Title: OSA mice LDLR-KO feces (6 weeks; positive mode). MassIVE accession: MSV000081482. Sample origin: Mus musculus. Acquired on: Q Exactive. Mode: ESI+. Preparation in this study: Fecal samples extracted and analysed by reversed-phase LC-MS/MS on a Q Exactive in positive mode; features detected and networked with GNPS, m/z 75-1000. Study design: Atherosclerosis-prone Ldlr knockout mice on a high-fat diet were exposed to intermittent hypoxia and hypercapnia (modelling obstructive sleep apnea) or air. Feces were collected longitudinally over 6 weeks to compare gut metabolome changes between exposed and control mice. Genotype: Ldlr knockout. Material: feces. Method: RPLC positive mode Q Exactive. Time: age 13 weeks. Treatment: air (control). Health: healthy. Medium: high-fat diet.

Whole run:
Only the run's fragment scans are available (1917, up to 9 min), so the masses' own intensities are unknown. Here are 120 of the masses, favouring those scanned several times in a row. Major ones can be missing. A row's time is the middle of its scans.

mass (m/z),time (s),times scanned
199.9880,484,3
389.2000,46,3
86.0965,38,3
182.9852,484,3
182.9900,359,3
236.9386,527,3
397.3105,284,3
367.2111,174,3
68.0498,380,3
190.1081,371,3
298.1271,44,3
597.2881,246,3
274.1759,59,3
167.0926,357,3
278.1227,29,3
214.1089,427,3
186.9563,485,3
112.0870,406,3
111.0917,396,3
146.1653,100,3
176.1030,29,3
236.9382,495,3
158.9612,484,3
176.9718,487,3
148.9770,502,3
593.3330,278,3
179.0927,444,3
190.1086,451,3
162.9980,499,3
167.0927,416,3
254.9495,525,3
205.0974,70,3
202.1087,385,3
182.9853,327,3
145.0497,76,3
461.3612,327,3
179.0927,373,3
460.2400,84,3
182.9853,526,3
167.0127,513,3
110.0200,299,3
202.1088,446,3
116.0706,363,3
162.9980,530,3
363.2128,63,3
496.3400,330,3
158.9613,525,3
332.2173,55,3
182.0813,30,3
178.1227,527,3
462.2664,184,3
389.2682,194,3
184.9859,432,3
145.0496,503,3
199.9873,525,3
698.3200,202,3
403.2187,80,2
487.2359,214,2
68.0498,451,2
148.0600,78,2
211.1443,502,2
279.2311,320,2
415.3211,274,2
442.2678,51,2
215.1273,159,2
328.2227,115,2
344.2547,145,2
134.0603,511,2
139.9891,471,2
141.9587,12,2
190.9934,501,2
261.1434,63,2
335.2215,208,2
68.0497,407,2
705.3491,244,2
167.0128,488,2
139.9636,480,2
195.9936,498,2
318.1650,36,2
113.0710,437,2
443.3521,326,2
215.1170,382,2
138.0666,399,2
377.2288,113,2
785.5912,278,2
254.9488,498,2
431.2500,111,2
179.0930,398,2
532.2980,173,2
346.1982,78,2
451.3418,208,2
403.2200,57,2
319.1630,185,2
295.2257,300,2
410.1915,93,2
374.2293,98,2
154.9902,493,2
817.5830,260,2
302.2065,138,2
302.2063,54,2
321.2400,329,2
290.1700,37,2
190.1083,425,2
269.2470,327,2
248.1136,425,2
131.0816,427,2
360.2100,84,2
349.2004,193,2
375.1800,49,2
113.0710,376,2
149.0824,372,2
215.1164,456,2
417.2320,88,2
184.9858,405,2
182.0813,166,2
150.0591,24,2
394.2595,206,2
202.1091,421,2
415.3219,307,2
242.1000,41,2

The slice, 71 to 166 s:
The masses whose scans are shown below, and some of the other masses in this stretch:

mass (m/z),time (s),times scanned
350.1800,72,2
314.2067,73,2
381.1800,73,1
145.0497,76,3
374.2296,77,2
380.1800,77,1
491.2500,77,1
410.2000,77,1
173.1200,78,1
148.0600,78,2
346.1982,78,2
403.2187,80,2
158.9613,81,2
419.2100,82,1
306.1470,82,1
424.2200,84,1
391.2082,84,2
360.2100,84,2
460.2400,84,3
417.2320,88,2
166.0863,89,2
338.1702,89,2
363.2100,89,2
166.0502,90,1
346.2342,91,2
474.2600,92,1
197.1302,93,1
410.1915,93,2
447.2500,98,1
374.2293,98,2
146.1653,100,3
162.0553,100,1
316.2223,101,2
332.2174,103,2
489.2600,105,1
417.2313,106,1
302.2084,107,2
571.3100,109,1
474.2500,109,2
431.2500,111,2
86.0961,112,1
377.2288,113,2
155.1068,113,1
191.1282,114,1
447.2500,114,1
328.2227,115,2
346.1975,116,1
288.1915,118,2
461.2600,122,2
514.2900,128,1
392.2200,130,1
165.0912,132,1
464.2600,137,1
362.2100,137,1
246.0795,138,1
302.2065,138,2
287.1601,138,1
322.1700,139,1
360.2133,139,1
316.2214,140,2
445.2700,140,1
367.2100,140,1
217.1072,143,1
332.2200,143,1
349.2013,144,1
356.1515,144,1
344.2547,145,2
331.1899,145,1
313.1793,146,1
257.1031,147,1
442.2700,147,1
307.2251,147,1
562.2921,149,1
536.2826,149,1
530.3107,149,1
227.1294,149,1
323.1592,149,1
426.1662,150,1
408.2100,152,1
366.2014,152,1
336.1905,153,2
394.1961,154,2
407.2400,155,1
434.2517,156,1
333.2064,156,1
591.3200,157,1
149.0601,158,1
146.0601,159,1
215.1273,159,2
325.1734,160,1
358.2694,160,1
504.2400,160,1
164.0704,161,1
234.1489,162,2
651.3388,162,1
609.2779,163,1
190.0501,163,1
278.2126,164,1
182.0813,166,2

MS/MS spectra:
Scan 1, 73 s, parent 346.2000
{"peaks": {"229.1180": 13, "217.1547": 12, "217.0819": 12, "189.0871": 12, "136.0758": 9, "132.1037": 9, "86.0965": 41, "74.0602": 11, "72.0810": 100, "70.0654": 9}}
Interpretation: Small ions: 86.0965 C5H12N+, 74.0602 C3H8NO+, 72.0810 C4H10N+, 70.0654 C4H8N+. Possible markers: 86.0965 (leucine or isoleucine immonium).

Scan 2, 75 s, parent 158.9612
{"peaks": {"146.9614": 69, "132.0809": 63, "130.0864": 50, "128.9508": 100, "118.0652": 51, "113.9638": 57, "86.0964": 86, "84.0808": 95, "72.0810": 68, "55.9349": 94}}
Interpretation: Likely iron adduct ion: FeC3H5NO3+. A better scan would help confirm this.

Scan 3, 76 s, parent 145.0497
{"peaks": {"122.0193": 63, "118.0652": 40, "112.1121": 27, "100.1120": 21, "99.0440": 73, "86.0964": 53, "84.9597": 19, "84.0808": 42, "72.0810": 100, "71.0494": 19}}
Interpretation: Neutral losses: CH2O2 to 99.0440, C2H2O3 to 71.0494.

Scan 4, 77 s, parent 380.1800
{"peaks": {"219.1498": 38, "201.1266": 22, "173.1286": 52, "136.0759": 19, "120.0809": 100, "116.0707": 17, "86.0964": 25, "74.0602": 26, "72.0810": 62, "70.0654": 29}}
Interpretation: [M+H]+ of C18H25N3O6; probably Val-Phe-Asp, CC(C)C(N)C(=O)NC(Cc1ccccc1)C(=O)NC(CC(=O)O)C(=O)O or a near isomer.
Peak assignments:
  70.0654: C4H8N+
  72.0810: C4H10N+
  74.0602: C3H8NO+
  86.0964: C5H12N+
  116.0707: C5H10NO2+
  120.0809: C8H10N+
  136.0759: C8H10NO+
  173.1286: C8H17N2O2+
  201.1266: C14H17O+
  219.1498: C13H19N2O+

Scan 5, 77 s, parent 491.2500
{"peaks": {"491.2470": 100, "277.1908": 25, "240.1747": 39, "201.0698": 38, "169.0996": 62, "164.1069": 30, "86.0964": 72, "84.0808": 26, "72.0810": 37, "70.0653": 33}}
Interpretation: Small ions: 86.0964 C5H12N+, 84.0808 C5H10N+, 72.0810 C4H10N+, 70.0653 C4H8N+. Possible markers: 86.0964 (leucine or isoleucine immonium), 84.0808 (lysine or pipecolate immonium), 70.0653 (proline immonium).

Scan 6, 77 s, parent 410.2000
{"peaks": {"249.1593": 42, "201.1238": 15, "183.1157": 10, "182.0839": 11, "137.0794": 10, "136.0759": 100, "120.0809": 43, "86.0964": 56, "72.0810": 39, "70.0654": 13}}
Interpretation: Neutral losses: C12H20O10 to 86.0964. Small ions: 120.0809 C8H10N+, 86.0964 C5H12N+, 72.0810 C4H10N+, 70.0654 C4H8N+. Possible markers: 120.0809 (phenylalanine immonium), 86.0964 (leucine or isoleucine immonium).

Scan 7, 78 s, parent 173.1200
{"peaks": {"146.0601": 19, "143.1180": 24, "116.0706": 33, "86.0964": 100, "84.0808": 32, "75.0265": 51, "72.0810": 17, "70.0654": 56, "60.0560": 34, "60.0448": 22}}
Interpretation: Unknown.

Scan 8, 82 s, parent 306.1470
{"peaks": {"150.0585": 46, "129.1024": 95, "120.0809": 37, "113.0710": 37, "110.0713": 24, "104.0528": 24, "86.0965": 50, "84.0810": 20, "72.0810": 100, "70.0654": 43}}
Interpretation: Likely formula C12H23N3O4S ([M+H]+, ion C12H24N3O4S+).
Peak assignments:
  70.0654: C4H8N+
  72.0810: C4H10N+
  84.0810: C5H10N+
  86.0965: C5H12N+
  104.0528: C4H10NS+
  110.0713: C5H8N3+
  113.0710: C5H9N2O+
  120.0809: C8H10N+
  129.1024: C6H13N2O+
  150.0585: C5H12NO2S+

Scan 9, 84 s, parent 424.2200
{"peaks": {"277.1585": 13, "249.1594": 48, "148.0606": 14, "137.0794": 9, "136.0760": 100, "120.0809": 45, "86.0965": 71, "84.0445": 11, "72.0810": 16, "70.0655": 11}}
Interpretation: Small ions: 120.0809 C8H10N+, 86.0965 C5H12N+, 84.0445 C4H6NO+, 72.0810 C4H10N+, 70.0655 C4H8N+. Possible markers: 120.0809 (phenylalanine immonium), 86.0965 (leucine or isoleucine immonium).

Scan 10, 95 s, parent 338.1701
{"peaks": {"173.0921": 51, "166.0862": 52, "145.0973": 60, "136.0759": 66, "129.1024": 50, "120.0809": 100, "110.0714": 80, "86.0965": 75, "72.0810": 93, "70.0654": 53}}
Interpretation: Likely formula C16H23N3O5 ([M+H]+, ion C16H24N3O5+).
Peak assignments:
  70.0654: C4H8N+
  72.0810: C4H10N+
  86.0965: C5H12N+
  110.0714: C5H8N3+
  120.0809: C8H10N+
  129.1024: C6H13N2O+
  136.0759: C8H10NO+
  145.0973: C6H13N2O2+
  166.0862: C9H12NO2+
  173.0921: C7H13N2O3+

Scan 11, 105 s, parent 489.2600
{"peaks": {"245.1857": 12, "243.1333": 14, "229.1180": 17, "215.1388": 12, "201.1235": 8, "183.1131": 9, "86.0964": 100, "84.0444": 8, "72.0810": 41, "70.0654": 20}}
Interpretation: The ion is C21H37N4O9+.
Peak assignments:
  70.0654: C4H8N+
  72.0810: C4H10N+
  84.0444: C4H6NO+
  86.0964: C5H12N+
  183.1131: C9H15N2O2+
  201.1235: C9H17N2O3+
  215.1388: C10H19N2O3+
  229.1180: C10H17N2O4+
  243.1333: C11H19N2O4+
  245.1857: C12H25N2O3+

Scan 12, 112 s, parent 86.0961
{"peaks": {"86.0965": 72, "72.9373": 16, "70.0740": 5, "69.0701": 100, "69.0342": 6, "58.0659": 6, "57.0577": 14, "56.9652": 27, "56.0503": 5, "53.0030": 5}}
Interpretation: Likely formula C5H11N ([M+H]+, ion C5H12N+).
Possible structures for C5H11N [M+H]+ (probability):
  Piperidine, C1CCNCC1: 0.08
  pentan-2-imine, CCCC(C)=N: 0.07
  none of these: 0.85
Peak assignments:
  56.0503: C3H6N+
  58.0659: C3H8N+
  69.0701: C5H9+
  86.0965: precursor

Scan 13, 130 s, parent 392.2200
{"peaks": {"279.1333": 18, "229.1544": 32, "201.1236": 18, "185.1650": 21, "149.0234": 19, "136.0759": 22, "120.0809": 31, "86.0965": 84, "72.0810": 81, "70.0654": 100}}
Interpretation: Likely formula C20H29N3O5 ([M+H]+, ion C20H30N3O5+).
Possible structures for C20H29N3O5 [M+H]+ (probability):
  Leu-Pro-Tyr, CC(C)CC(N)C(=O)N1CCCC1C(=O)NC(Cc1ccc(O)cc1)C(=O)O: 0.06
  Ile-Pro-Tyr, CCC(C)C(N)C(=O)N1CCCC1C(=O)NC(Cc1ccc(O)cc1)C(=O)O: 0.03
  Leu-Tyr-Pro, CC(C)CC(N)C(=O)NC(Cc1ccc(O)cc1)C(=O)N1CCCC1C(=O)O: 0.03
  none of these: 0.88
Peak assignments:
  70.0654: C4H8N+
  72.0810: C4H10N+
  86.0965: C5H12N+
  120.0809: C8H10N+
  136.0759: C8H10NO+
  149.0234: C8H5O3+
  185.1650: C10H21N2O+
  201.1236: C9H17N2O3+
  229.1544: C11H21N2O3+
  279.1333: C14H19N2O4+

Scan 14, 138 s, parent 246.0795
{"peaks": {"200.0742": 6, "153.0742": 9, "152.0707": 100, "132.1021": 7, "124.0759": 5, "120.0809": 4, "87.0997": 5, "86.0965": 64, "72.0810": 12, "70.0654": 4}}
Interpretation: Tentative formulas, best first: C10H16NO4S+, score 0.87. If right, neutral C10H15NO4S, [M+H]+. If C10H16NO4S+: fragment formulas: 200.0742 C9H14NO2S+, 152.0707 C8H10NO2+, 132.1021 C6H14NO2+, 124.0759 C7H10NO+, 120.0809 C8H10N+, 86.0965 C5H12N+, 72.0810 C4H10N+, 70.0654 C4H8N+.

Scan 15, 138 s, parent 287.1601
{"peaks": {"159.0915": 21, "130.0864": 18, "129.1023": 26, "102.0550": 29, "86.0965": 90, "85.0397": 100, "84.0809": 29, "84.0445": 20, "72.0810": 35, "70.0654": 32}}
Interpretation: Tentative formulas, best first: C13H23N2O5+, score 0.28. Neutral losses: C8H13NO5 to 84.0809. Small ions: 102.0550 C4H8NO2+, 86.0965 C5H12N+, 85.0397 C3H5N2O+, 84.0809 C5H10N+, 84.0445 C4H6NO+, 72.0810 C4H10N+, 70.0654 C4H8N+. Possible markers: 86.0965 (leucine or isoleucine immonium), 84.0809 (lysine or pipecolate immonium), 84.0445 (glutamate or glutamine fragment).

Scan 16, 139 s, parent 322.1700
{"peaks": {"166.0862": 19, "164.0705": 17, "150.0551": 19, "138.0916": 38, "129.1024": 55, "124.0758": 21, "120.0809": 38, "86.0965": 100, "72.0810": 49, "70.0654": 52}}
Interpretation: Small ions: 120.0809 C8H10N+, 86.0965 C5H12N+, 72.0810 C4H10N+, 70.0654 C4H8N+. Possible markers: 120.0809 (phenylalanine immonium), 86.0965 (leucine or isoleucine immonium), 70.0654 (proline immonium).

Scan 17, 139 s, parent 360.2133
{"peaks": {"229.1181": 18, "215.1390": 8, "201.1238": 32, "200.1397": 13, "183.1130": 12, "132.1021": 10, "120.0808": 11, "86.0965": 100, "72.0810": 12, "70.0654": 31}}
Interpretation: [M+H]+ of C16H29N3O6; a weak lead is Leu-Asp-Ile, CCC(C)C(NC(=O)C(CC(=O)O)NC(=O)C(N)CC(C)C)C(=O)O or something close to it.
Peak assignments:
  70.0654: C4H8N+
  72.0810: C4H10N+
  86.0965: C5H12N+
  120.0808: C8H10N+
  132.1021: C6H14NO2+
  183.1130: C9H15N2O2+
  200.1397: C9H18N3O2+
  201.1238: C9H17N2O3+
  215.1390: C10H19N2O3+
  229.1181: C10H17N2O4+

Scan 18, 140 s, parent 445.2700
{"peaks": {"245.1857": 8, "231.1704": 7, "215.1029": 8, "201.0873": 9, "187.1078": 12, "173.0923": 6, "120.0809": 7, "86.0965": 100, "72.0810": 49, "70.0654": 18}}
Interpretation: Tentative formulas, best first: C25H37N2O5+, score 0.26. Small ions: 120.0809 C8H10N+, 86.0965 C5H12N+, 72.0810 C4H10N+, 70.0654 C4H8N+. Possible markers: 86.0965 (leucine or isoleucine immonium), 70.0654 (proline immonium).

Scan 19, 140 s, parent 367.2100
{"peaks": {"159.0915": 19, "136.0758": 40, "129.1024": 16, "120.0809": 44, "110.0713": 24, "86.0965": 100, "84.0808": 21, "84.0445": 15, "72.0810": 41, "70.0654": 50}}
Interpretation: Small ions: 159.0915 C10H11N2+, 120.0809 C8H10N+, 86.0965 C5H12N+, 84.0808 C5H10N+, 84.0445 C4H6NO+, 72.0810 C4H10N+, 70.0654 C4H8N+. Possible markers: 159.0915 (tryptophan immonium), 120.0809 (phenylalanine immonium), 86.0965 (leucine or isoleucine immonium).

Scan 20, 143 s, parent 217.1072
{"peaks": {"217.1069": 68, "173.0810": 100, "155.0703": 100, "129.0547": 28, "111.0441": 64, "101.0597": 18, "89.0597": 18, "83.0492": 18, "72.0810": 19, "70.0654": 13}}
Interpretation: Small ions: 89.0597 C4H9O2+, 72.0810 C4H10N+, 70.0654 C4H8N+. Possible markers: 89.0597 (polyethylene glycol unit).

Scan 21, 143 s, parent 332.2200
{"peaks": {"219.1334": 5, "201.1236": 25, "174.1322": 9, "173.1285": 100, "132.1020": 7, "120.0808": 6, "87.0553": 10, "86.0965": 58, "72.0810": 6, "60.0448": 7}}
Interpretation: [M+H]+ of C15H29N3O5; a weak lead is Ser-Ile-Leu, CCC(C)C(NC(=O)C(N)CO)C(=O)NC(CC(C)C)C(=O)O or something close to it. Likely class: Carboxylic acids and derivatives.
Peak assignments:
  60.0448: C2H6NO+
  72.0810: C4H10N+
  86.0965: C5H12N+
  87.0553: C3H7N2O+
  120.0808: C8H10N+
  132.1020: C6H14NO2+
  173.1285: C8H17N2O2+
  201.1236: C9H17N2O3+
  219.1334: C9H19N2O4+

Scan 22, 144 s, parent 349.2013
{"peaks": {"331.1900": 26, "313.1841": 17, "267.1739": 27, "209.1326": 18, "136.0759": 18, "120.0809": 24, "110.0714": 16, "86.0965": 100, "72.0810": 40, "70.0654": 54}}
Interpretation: Tentative formulas, best first: C21H25N4O+, score 0.70. If right, neutral C21H24N4O, [M+H]+. If C21H25N4O+: assigned product ions: 331.1900 C21H23N4+, 267.1739 C19H23O+, 209.1326 C16H17+, 136.0759 C8H10NO+, 120.0809 C8H10N+, 110.0714 C5H8N3+, 86.0965 C5H12N+, 72.0810 C4H10N+, 70.0654 C4H8N+. Neutral losses: H2O to 331.1900.

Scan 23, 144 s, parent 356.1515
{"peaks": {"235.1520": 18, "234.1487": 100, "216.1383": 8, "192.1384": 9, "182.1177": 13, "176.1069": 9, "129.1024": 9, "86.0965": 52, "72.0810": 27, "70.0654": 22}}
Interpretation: Small ions: 86.0965 C5H12N+, 72.0810 C4H10N+, 70.0654 C4H8N+. Possible markers: 86.0965 (leucine or isoleucine immonium), 70.0654 (proline immonium).

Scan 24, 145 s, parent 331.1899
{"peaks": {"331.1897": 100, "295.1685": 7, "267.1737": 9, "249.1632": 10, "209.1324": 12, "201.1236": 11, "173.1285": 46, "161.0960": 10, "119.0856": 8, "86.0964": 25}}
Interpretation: Neutral losses: 2 H2O to 295.1685, CH2O2 + H2O to 267.1737. Small ions: 119.0856 C9H11+, 86.0964 C5H12N+. Possible markers: 86.0964 (leucine or isoleucine immonium).

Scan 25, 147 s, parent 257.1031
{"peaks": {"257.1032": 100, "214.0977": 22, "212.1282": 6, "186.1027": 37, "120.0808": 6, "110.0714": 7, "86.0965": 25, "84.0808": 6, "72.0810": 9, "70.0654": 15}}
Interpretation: [M+H]+ of C13H12N4O2; best candidate, uncertain: Lumiflavin, Cc1cc2nc3c(O)nc(=O)nc-3n(C)c2cc1C.
Possible structures for C13H12N4O2 [M+H]+ (probability):
  Lumiflavin, Cc1cc2nc3c(O)nc(=O)nc-3n(C)c2cc1C: 0.58
  1,7,8-trimethylbenzo[g]pteridine-2,4-dione, Cc1cc2nc3c(=O)[nH]c(=O)n(C)c3nc2cc1C: 0.03
  8,9,10-trimethylbenzo[g]pteridine-2,4-dione, Cc1ccc2nc3c(=O)[nH]c(=O)nc-3n(C)c2c1C: 0.03
  none of these: 0.36
Peak assignments:
  70.0654: C4H8N+
  110.0714: C5H8N3+
  120.0808: C8H10N+
  186.1027: C11H12N3+
  214.0977: C12H12N3O+
  257.1032: precursor

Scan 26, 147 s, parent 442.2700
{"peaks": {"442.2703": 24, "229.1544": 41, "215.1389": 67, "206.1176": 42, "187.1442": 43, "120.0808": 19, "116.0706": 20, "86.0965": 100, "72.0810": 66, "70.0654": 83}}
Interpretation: Likely formula C25H35N3O4 ([M+H]+, ion C25H36N3O4+). Likely class: Phenols. A better scan would help confirm this.
Possible structures for C25H35N3O4 [M+H]+ (probability):
  NCCCCN(CCCNC(=O)CCc1ccc(O)cc1)C(=O)CCc1ccc(O)cc1 (in silico): 0.08
  O=C(CCc1ccc(O)cc1)NCCCCNCCCNC(=O)CCc1ccc(O)cc1 (in silico): 0.05
  none of these: 0.87
Peak assignments:
  70.0654: C4H8N+
  72.0810: C4H10N+
  86.0965: C5H12N+
  116.0706: C5H10NO2+
  120.0808: C8H10N+
  187.1442: C9H19N2O2+
  206.1176: C12H16NO2+
  215.1389: C10H19N2O3+
  229.1544: C11H21N2O3+
  442.2703: precursor

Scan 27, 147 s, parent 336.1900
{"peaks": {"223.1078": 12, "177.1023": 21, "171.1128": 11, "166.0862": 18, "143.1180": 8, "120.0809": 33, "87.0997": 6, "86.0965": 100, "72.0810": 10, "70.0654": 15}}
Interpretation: [M+H]+ of C17H25N3O4; a weak lead is Ile-Gly-Phe, CCC(C)C(N)C(=O)NCC(=O)NC(Cc1ccccc1)C(=O)O or something close to it.
Peak assignments:
  70.0654: C4H8N+
  72.0810: C4H10N+
  86.0965: C5H12N+
  120.0809: C8H10N+
  143.1180: C7H15N2O+
  166.0862: C9H12NO2+
  171.1128: C8H15N2O2+
  177.1023: C10H13N2O+
  223.1078: C11H15N2O3+

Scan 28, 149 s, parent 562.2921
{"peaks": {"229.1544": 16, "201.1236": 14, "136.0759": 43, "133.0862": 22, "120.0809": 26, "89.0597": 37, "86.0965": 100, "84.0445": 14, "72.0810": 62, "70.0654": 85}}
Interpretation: Small ions: 120.0809 C8H10N+, 89.0597 C4H9O2+, 86.0965 C5H12N+, 84.0445 C4H6NO+, 72.0810 C4H10N+, 70.0654 C4H8N+. Possible markers: 120.0809 (phenylalanine immonium), 89.0597 (polyethylene glycol unit), 86.0965 (leucine or isoleucine immonium).

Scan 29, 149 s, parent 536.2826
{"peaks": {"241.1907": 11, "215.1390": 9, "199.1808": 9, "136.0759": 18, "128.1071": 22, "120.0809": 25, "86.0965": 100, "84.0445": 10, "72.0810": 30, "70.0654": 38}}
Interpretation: Small ions: 120.0809 C8H10N+, 86.0965 C5H12N+, 84.0445 C4H6NO+, 72.0810 C4H10N+, 70.0654 C4H8N+. Possible markers: 120.0809 (phenylalanine immonium), 86.0965 (leucine or isoleucine immonium), 70.0654 (proline immonium).

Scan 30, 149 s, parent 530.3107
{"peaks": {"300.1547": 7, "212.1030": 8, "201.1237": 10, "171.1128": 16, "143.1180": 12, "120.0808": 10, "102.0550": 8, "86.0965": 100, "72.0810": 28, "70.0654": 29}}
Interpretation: Small ions: 120.0808 C8H10N+, 102.0550 C4H8NO2+, 86.0965 C5H12N+, 72.0810 C4H10N+, 70.0654 C4H8N+. Possible markers: 86.0965 (leucine or isoleucine immonium), 70.0654 (proline immonium).

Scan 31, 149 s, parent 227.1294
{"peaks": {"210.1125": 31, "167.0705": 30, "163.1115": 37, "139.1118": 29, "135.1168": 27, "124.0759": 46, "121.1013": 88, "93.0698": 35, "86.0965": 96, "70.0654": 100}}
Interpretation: Tentative formulas, best first: C13H15N4+, score 0.24. Small ions: 135.1168 C10H15+, 121.1013 C9H13+, 93.0698 C7H9+, 86.0965 C5H12N+, 70.0654 C4H8N+. Possible markers: 86.0965 (leucine or isoleucine immonium), 70.0654 (proline immonium).

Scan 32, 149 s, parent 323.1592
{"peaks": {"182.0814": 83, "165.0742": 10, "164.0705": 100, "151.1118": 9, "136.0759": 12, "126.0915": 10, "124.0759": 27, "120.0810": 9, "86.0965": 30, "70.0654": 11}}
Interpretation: Tentative composition C16H23N2O5+. The call may need more than this one scan.
Peak assignments:
  70.0654: C4H8N+
  86.0965: C5H12N+
  120.0810: C8H10N+
  124.0759: C7H10NO+
  126.0915: C7H12NO+
  136.0759: C8H10NO+
  151.1118: C10H15O+
  164.0705: C9H10NO2+
  182.0814: C9H12NO3+

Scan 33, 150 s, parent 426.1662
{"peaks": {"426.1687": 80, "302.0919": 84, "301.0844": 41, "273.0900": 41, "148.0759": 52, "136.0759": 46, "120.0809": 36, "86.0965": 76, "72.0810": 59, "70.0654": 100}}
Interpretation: Tentative formulas, best first: C22H24N3O6+, score 0.38. Small ions: 120.0809 C8H10N+, 86.0965 C5H12N+, 72.0810 C4H10N+, 70.0654 C4H8N+. Possible markers: 120.0809 (phenylalanine immonium), 86.0965 (leucine or isoleucine immonium), 70.0654 (proline immonium).

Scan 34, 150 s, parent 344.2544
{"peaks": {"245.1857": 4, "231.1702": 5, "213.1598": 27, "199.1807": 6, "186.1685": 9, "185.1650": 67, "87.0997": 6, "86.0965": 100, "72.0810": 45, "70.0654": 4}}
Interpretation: Likely formula C17H33N3O4 ([M+H]+, ion C17H34N3O4+). Likely class: Polypeptides.
Possible structures for C17H33N3O4 [M+H]+ (probability):
  Val-Ile-Ile, CCC(C)C(NC(=O)C(NC(=O)C(N)C(C)C)C(C)CC)C(=O)O: 0.06
  Val-Ile-Leu, CCC(C)C(NC(=O)C(N)C(C)C)C(=O)NC(CC(C)C)C(=O)O: 0.04
  Val-Leu-Ile, CCC(C)C(NC(=O)C(CC(C)C)NC(=O)C(N)C(C)C)C(=O)O: 0.03
  none of these: 0.87
Peak assignments:
  70.0654: C4H8N+
  72.0810: C4H10N+
  86.0965: C5H12N+
  185.1650: C10H21N2O+
  199.1807: C11H23N2O+
  213.1598: C11H21N2O2+
  231.1702: C11H23N2O3+
  245.1857: C12H25N2O3+

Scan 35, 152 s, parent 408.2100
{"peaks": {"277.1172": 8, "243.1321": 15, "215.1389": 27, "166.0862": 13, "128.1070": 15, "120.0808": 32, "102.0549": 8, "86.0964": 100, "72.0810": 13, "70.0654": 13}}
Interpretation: [M+H]+ of C20H29N3O6; a weak lead is Ile-Glu-Phe, CCC(C)C(N)C(=O)NC(CCC(=O)O)C(=O)NC(Cc1ccccc1)C(=O)O or something close to it.
Possible structures for C20H29N3O6 [M+H]+ (probability):
  Ile-Glu-Phe, CCC(C)C(N)C(=O)NC(CCC(=O)O)C(=O)NC(Cc1ccccc1)C(=O)O: 0.34
  Leu-Glu-Phe, CC(C)CC(N)C(=O)NC(CCC(=O)O)C(=O)NC(Cc1ccccc1)C(=O)O: 0.09
  Glu-Ile-Phe, CCC(C)C(NC(=O)C(N)CCC(=O)O)C(=O)NC(Cc1ccccc1)C(=O)O: 0.04
  none of these: 0.53
Peak assignments:
  70.0654: C4H8N+
  72.0810: C4H10N+
  86.0964: C5H12N+
  102.0549: C4H8NO2+
  120.0808: C8H10N+
  128.1070: C7H14NO+
  166.0862: C9H12NO2+
  215.1389: C10H19N2O3+
  277.1172: C14H17N2O4+

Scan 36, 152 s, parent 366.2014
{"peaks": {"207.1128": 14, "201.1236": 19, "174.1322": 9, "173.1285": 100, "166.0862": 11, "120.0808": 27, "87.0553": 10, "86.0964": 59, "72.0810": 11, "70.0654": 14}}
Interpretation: Likely formula C18H27N3O5 ([M+H]+, ion C18H28N3O5+).
Possible structures for C18H27N3O5 [M+H]+ (probability):
  Ser-Ile-Phe, CCC(C)C(NC(=O)C(N)CO)C(=O)NC(Cc1ccccc1)C(=O)O: 0.23
  Ser-Leu-Phe, CC(C)CC(NC(=O)C(N)CO)C(=O)NC(Cc1ccccc1)C(=O)O: 0.13
  none of these: 0.64
Peak assignments:
  70.0654: C4H8N+
  72.0810: C4H10N+
  86.0964: C5H12N+
  87.0553: C3H7N2O+
  120.0808: C8H10N+
  166.0862: C9H12NO2+
  173.1285: C8H17N2O2+
  201.1236: C9H17N2O3+
  207.1128: C11H15N2O2+

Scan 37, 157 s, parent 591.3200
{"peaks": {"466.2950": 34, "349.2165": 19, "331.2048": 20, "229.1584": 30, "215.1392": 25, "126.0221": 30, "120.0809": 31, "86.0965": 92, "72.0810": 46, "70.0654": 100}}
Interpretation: Small ions: 120.0809 C8H10N+, 86.0965 C5H12N+, 72.0810 C4H10N+, 70.0654 C4H8N+. Possible markers: 120.0809 (phenylalanine immonium), 86.0965 (leucine or isoleucine immonium), 70.0654 (proline immonium).

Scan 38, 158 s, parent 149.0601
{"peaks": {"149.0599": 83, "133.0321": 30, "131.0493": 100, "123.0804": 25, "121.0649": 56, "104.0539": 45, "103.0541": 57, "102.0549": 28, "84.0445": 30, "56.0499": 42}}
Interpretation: Likely formula C9H8O2 ([M+H]+, ion C9H9O2+).
Peak assignments:
  103.0541: C8H7+
  121.0649: C8H9O+
  131.0493: C9H7O+
  149.0599: precursor

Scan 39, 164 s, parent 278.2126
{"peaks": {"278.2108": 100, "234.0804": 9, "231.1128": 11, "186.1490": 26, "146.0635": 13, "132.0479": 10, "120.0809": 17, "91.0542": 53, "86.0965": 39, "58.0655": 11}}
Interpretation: Likely formula C17H28NO2 ([M]+, ion C17H28NO2+).
Possible structures for C17H28NO2 [M]+ (probability):
  C[N+](C)(CCCCCCCC(=O)O)Cc1ccccc1 (in silico): 0.17
  none of these: 0.83
Peak assignments:
  58.0655: C3H8N+
  86.0965: C5H12N+
  91.0542: C7H7+
  120.0809: C8H10N+
  186.1490: C10H20NO2+
  278.2108: precursor

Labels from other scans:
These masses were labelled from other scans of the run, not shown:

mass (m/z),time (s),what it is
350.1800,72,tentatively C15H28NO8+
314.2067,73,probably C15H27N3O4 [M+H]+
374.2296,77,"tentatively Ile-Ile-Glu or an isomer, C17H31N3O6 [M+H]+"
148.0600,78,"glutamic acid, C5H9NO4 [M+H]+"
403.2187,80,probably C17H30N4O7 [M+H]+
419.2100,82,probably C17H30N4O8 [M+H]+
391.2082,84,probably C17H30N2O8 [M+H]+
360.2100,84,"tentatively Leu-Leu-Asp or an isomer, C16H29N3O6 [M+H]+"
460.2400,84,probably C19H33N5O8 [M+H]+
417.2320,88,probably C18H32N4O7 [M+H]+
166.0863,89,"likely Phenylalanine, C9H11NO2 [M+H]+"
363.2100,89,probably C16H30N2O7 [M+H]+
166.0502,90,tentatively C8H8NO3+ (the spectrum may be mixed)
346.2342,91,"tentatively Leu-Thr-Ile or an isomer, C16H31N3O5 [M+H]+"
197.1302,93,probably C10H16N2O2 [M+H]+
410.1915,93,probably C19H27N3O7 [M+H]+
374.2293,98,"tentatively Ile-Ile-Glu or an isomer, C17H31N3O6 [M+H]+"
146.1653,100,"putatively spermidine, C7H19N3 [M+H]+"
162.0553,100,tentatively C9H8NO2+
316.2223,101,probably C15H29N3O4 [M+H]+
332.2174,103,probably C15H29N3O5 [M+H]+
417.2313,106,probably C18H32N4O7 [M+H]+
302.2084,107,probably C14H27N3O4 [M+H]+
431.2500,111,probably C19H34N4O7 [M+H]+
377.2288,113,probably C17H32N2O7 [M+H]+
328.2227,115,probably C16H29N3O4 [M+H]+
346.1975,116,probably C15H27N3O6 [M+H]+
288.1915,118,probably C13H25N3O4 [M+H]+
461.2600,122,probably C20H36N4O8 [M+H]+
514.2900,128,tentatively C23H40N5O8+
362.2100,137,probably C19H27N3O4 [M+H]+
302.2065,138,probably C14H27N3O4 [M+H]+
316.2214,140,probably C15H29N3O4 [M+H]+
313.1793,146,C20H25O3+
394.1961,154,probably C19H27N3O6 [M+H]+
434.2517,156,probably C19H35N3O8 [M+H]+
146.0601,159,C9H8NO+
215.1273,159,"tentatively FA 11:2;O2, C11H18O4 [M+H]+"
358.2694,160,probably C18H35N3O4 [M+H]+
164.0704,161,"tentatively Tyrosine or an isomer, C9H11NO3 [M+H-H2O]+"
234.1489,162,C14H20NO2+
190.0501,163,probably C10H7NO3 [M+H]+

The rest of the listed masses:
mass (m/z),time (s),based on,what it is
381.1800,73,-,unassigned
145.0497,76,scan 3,unassigned
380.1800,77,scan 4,"likely Val-Phe-Asp or an isomer, C18H25N3O6 [M+H]+"
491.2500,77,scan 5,unassigned
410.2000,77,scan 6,unassigned
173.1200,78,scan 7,unassigned
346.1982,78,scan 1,unassigned
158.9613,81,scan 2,probably an iron adduct ion
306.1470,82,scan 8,probably C12H23N3O4S [M+H]+
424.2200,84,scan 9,unassigned
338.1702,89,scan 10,probably C16H23N3O5 [M+H]+
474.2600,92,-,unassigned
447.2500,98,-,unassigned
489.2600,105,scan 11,C21H37N4O9+
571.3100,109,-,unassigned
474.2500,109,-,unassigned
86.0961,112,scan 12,probably C5H11N [M+H]+
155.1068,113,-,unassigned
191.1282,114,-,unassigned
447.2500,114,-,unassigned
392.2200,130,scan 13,probably C20H29N3O5 [M+H]+
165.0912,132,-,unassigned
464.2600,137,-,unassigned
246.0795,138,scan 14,unassigned
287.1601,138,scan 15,unassigned
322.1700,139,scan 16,unassigned
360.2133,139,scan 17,"tentatively Leu-Asp-Ile or an isomer, C16H29N3O6 [M+H]+"
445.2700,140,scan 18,unassigned
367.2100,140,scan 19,unassigned
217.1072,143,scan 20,unassigned
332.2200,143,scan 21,"tentatively Ser-Ile-Leu or an isomer, C15H29N3O5 [M+H]+"
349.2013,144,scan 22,unassigned
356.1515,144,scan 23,unassigned
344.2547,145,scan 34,probably C17H33N3O4 [M+H]+
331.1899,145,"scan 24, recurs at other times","unassigned (perhaps background, or a peak's tail)"
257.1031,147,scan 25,"tentatively Lumiflavin, C13H12N4O2 [M+H]+"
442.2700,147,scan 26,probably C25H35N3O4 [M+H]+
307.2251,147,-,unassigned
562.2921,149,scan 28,unassigned
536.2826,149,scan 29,unassigned
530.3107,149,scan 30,unassigned
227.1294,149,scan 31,unassigned
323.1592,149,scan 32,tentatively C16H23N2O5+
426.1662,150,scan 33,unassigned
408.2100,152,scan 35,"tentatively Ile-Glu-Phe or an isomer, C20H29N3O6 [M+H]+"
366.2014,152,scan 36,probably C18H27N3O5 [M+H]+
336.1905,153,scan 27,"tentatively Ile-Gly-Phe or an isomer, C17H25N3O4 [M+H]+"
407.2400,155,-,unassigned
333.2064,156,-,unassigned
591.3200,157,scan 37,unassigned
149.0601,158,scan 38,probably C9H8O2 [M+H]+
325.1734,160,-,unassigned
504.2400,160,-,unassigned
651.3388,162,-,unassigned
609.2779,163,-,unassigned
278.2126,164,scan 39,probably C17H28NO2 [M]+
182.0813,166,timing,probably [M+H]+ of the molecule that gives 164.0704 (tentatively Tyrosine or an isomer)

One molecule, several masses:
- At 161 s, 2 masses probably come from one molecule, tentatively Tyrosine or an isomer (C9H11NO3): 164.0704 [M+H-H2O]+ and 182.0813 [M+H]+.